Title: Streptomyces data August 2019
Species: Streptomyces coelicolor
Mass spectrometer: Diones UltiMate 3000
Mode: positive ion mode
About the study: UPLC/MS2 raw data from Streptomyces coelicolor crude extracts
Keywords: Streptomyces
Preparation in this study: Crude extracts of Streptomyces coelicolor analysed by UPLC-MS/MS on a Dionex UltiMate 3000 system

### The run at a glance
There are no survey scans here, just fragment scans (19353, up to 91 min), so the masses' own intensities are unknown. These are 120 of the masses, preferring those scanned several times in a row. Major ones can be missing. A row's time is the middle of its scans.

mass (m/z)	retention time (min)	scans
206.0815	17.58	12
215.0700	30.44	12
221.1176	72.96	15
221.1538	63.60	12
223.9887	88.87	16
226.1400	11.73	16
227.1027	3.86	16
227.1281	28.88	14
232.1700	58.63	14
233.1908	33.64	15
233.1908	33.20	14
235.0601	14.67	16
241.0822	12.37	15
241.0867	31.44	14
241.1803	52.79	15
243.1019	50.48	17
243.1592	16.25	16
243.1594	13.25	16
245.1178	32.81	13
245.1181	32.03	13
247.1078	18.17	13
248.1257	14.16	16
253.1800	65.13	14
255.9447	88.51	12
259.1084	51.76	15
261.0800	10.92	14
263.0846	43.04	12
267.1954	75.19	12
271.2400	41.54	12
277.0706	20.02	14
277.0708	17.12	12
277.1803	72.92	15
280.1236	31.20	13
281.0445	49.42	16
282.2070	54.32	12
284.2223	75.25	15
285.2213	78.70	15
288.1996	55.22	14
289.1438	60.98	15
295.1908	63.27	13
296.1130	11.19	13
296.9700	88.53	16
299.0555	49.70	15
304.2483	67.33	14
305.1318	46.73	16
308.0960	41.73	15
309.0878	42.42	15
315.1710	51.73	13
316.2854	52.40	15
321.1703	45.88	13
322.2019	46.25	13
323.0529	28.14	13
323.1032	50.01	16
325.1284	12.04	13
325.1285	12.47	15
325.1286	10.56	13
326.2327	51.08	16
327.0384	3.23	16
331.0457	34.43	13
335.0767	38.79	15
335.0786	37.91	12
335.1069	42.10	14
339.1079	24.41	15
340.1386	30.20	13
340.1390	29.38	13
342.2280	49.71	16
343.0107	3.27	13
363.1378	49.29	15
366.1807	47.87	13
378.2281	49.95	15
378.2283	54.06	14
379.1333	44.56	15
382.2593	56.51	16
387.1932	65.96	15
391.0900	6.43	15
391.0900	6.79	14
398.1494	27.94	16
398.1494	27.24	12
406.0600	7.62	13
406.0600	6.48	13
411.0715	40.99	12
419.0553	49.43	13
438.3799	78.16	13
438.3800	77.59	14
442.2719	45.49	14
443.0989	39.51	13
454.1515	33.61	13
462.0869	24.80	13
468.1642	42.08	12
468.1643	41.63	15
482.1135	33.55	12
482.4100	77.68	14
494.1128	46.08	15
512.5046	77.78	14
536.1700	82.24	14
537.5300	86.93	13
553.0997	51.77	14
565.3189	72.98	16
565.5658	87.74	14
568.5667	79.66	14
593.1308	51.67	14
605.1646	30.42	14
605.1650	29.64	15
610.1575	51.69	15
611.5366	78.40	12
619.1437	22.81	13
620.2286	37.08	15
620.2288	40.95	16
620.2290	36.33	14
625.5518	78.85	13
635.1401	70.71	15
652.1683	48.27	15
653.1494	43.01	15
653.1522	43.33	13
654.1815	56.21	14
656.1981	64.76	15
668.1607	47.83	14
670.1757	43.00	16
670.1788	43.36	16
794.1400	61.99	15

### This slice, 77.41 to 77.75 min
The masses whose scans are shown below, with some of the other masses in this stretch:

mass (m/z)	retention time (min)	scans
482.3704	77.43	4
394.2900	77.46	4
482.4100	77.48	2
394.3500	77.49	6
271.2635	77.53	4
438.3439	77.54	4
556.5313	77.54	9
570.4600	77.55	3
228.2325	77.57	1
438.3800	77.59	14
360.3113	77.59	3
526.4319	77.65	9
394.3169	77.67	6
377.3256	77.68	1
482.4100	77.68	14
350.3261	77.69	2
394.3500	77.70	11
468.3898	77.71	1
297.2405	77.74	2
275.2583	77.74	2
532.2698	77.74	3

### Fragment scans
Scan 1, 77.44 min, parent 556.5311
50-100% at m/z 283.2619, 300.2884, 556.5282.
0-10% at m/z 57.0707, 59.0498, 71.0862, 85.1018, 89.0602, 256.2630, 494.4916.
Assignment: Tentative composition C34H70NO4+. Class: Fatty Acyls.
Assigned peaks: 57.0707 C4H9+; 59.0498 C3H7O+; 71.0862 C5H11+; 85.1018 C6H13+; 256.2630 C16H34NO+; 283.2619 C18H35O2+; 300.2884 C18H38NO2+; 494.4916 C32H64NO2+ (loss of C2H6O2); 556.5282 precursor

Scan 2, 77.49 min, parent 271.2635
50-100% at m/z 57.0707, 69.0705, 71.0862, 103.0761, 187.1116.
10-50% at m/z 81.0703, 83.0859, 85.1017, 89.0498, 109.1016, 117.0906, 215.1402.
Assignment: Likely formula C17H34O2 ([M+H]+, ion C17H35O2+).
Assigned peaks: 57.0707 C4H9+; 69.0705 C5H9+; 71.0862 C5H11+; 81.0703 C6H9+; 83.0859 C6H11+ (loss of C11H24O2); 85.1017 C6H13+ (loss of C11H22O2); 103.0761 C5H11O2+ (loss of C12H24); 109.1016 C8H13+; 117.0906 C6H13O2+ (loss of C11H22)

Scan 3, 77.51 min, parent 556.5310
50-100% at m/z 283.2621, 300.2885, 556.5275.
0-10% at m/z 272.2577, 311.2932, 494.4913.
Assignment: Tentative composition C34H70NO4+. Class: Fatty Acyls.
Assigned peaks: 272.2577 C16H34NO2+; 283.2621 C18H35O2+; 300.2885 C18H38NO2+; 311.2932 C20H39O2+; 494.4913 C32H64NO2+ (loss of C2H6O2); 556.5275 precursor

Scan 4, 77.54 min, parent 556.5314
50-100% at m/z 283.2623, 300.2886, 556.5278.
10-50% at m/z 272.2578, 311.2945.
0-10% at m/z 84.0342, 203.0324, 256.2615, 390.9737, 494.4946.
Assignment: Tentative composition C34H70NO4+. Class: Fatty Acyls.
Assigned peaks: 272.2578 C16H34NO2+; 283.2623 C18H35O2+; 300.2886 C18H38NO2+; 311.2945 C20H39O2+; 494.4946 C32H64NO2+ (loss of C2H6O2); 556.5278 precursor

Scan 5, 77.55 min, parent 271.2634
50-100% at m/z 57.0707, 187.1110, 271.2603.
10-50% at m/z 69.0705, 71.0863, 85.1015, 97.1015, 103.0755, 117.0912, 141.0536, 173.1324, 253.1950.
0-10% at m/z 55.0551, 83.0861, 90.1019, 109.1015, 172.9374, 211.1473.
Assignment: Likely formula C17H34O2 ([M+H]+, ion C17H35O2+). Class: Fatty Acyls.
Assigned peaks: 55.0551 C4H7+; 57.0707 C4H9+; 69.0705 C5H9+; 71.0863 C5H11+; 83.0861 C6H11+ (loss of C11H24O2); 85.1015 C6H13+ (loss of C11H22O2); 97.1015 C7H13+ (loss of C10H22O2); 103.0755 C5H11O2+ (loss of C12H24); 109.1015 C8H13+; 117.0912 C6H13O2+ (loss of C11H22); 271.2603 precursor

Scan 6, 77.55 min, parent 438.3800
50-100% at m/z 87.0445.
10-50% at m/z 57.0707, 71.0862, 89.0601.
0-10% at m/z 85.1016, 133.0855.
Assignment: Likely formula C23H48O6 ([M+NH4]+, ion C23H52NO6+). A better scan would help confirm this.
Assigned peaks: 57.0707 C4H9+; 71.0862 C5H11+; 85.1016 C6H13+; 87.0445 C4H7O2+

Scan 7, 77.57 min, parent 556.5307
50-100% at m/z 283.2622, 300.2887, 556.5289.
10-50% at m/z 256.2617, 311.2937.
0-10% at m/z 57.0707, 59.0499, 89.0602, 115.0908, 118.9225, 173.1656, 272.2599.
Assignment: Tentative composition C34H70NO4+.
Assigned peaks: 57.0707 C4H9+; 59.0499 C3H7O+; 256.2617 C16H34NO+; 283.2622 C18H35O2+; 300.2887 C18H38NO2+; 311.2937 C20H39O2+; 556.5289 precursor

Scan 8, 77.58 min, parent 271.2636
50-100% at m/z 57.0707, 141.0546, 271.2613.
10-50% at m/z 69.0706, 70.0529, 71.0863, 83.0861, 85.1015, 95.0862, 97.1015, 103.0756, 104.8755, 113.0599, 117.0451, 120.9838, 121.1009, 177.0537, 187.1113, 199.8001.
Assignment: Likely formula C17H34O2 ([M+H]+, ion C17H35O2+).
Assigned peaks: 57.0707 C4H9+; 69.0706 C5H9+; 71.0863 C5H11+; 83.0861 C6H11+ (loss of C11H24O2); 85.1015 C6H13+ (loss of C11H22O2); 95.0862 C7H11+; 97.1015 C7H13+ (loss of C10H22O2); 103.0756 C5H11O2+ (loss of C12H24); 121.1009 C9H13+; 271.2613 precursor

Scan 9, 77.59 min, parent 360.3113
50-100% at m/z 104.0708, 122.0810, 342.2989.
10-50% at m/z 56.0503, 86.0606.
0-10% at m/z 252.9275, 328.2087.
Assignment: Likely formula C20H41NO4 ([M+H]+, ion C20H42NO4+). Class: Fatty Acyls.
Structure candidates for C20H41NO4 [M+H]+, most likely first: [2-amino-3-hydroxy-2-(hydroxymethyl)propyl] hexadecanoate, CCCCCCCCCCCCCCCC(=O)OCC(N)(CO)CO, p=0.43; [bis(2-hydroxyethyl)amino] hexadecanoate, CCCCCCCCCCCCCCCC(=O)ON(CCO)CCO, p=0.27; none of these, p=0.30
Assigned peaks: 56.0503 C3H6N+; 86.0606 C4H8NO+; 104.0708 C4H10NO2+; 122.0810 C4H12NO3+; 342.2989 C20H40NO3+ (loss of H2O)

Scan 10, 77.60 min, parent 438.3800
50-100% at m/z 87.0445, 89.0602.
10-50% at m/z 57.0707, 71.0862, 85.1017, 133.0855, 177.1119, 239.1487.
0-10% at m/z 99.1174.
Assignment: Likely formula C23H48O6 ([M+NH4]+, ion C23H52NO6+). Class: Organooxygen compounds.
Assigned peaks: 57.0707 C4H9+; 71.0862 C5H11+; 85.1017 C6H13+; 87.0445 C4H7O2+; 99.1174 C7H15+; 239.1487 C10H23O6+ (loss of C13H29N)

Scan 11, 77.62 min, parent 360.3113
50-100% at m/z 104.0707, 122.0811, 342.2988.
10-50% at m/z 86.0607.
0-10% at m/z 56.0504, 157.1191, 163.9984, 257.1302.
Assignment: Likely formula C20H41NO4 ([M+H]+, ion C20H42NO4+). Class: Fatty Acyls.
Structure candidates for C20H41NO4 [M+H]+, most likely first: [2-amino-3-hydroxy-2-(hydroxymethyl)propyl] hexadecanoate, CCCCCCCCCCCCCCCC(=O)OCC(N)(CO)CO, p=0.43; [bis(2-hydroxyethyl)amino] hexadecanoate, CCCCCCCCCCCCCCCC(=O)ON(CCO)CCO, p=0.27; none of these, p=0.30
Assigned peaks: 56.0504 C3H6N+; 86.0607 C4H8NO+; 104.0707 C4H10NO2+; 122.0811 C4H12NO3+; 342.2988 C20H40NO3+ (loss of H2O)

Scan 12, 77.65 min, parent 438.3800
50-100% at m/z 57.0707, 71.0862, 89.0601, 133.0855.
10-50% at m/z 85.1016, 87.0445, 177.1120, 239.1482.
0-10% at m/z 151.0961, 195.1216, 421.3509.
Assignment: Likely formula C23H48O6 ([M+NH4]+, ion C23H52NO6+). Class: Organooxygen compounds.
Assigned peaks: 57.0707 C4H9+; 71.0862 C5H11+; 85.1016 C6H13+; 87.0445 C4H7O2+; 151.0961 C6H15O4+; 195.1216 C8H19O5+; 239.1482 C10H23O6+ (loss of C13H29N); 421.3509 C23H49O6+ (loss of NH3)

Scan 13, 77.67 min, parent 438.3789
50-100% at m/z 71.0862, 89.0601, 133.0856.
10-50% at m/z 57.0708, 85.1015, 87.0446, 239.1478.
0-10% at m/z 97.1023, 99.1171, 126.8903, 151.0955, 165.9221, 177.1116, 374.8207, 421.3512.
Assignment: Likely formula C23H48O6 ([M+NH4]+, ion C23H52NO6+). Class: Organooxygen compounds.
Assigned peaks: 57.0708 C4H9+; 71.0862 C5H11+; 85.1015 C6H13+; 87.0446 C4H7O2+; 99.1171 C7H15+; 151.0955 C6H15O4+; 239.1478 C10H23O6+ (loss of C13H29N); 421.3512 C23H49O6+ (loss of NH3)

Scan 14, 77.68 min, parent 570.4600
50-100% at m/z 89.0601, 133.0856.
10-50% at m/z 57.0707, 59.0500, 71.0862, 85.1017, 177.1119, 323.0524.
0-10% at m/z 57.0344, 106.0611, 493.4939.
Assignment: Tentatively CCCCCCCCCCCCCOCCOCCOCCOCCOCCOCCOCCOCCO or a related isomer (C29H60O9, [M+NH4]+). Class: Organooxygen compounds.
Assigned peaks: 57.0707 C4H9+; 59.0500 C3H7O+; 71.0862 C5H11+; 85.1017 C6H13+; 89.0601 C4H9O2+; 133.0856 C6H13O3+; 177.1119 C8H17O4+

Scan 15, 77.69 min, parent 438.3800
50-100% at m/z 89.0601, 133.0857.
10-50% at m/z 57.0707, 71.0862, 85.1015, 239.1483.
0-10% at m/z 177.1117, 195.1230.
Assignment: Likely formula C23H48O6 ([M+NH4]+, ion C23H52NO6+). Class: Organooxygen compounds.
Assigned peaks: 57.0707 C4H9+; 71.0862 C5H11+; 85.1015 C6H13+; 195.1230 C8H19O5+; 239.1483 C10H23O6+ (loss of C13H29N)

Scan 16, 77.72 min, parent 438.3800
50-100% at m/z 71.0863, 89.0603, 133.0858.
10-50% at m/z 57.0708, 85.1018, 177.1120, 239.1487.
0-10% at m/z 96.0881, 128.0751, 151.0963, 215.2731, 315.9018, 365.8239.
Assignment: Likely formula C23H48O6 ([M+NH4]+, ion C23H52NO6+). Class: Organooxygen compounds.
Assigned peaks: 57.0708 C4H9+; 71.0863 C5H11+; 85.1018 C6H13+; 151.0963 C6H15O4+; 239.1487 C10H23O6+ (loss of C13H29N)

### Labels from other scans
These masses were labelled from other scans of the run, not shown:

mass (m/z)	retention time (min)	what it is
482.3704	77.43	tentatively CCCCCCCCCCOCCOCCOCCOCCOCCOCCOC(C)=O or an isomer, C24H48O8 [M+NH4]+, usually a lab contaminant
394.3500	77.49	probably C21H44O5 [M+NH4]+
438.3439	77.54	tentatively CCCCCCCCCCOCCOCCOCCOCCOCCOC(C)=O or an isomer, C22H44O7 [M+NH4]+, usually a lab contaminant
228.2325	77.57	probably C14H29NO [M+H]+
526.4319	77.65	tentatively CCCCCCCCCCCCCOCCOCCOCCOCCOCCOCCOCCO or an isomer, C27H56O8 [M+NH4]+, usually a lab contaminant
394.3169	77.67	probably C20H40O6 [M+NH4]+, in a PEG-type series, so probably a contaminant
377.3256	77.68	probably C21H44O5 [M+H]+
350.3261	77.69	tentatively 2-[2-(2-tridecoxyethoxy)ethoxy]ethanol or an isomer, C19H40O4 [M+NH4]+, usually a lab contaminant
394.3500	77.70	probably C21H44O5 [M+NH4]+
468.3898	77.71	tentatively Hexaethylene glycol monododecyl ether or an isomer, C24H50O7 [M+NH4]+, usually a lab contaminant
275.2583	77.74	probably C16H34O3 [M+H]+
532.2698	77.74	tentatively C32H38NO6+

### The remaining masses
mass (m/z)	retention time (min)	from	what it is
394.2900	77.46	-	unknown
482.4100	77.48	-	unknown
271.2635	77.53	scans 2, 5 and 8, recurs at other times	probably C17H34O2 [M+H]+ (perhaps background, or a peak's tail)
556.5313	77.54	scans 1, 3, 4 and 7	tentatively C34H70NO4+
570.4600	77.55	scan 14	tentatively CCCCCCCCCCCCCOCCOCCOCCOCCOCCOCCOCCOCCO or an isomer, C29H60O9 [M+NH4]+, usually a lab contaminant
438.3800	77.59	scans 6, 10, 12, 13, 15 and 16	probably C23H48O6 [M+NH4]+
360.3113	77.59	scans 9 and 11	probably C20H41NO4 [M+H]+
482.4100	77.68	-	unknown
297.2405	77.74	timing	probably [M+Na]+ of the molecule that gives 275.2583 (C16H34O3)

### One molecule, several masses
- At 77.74 min, 2 masses probably come from one molecule, C16H34O3: 275.2583 [M+H]+ and 297.2405 [M+Na]+.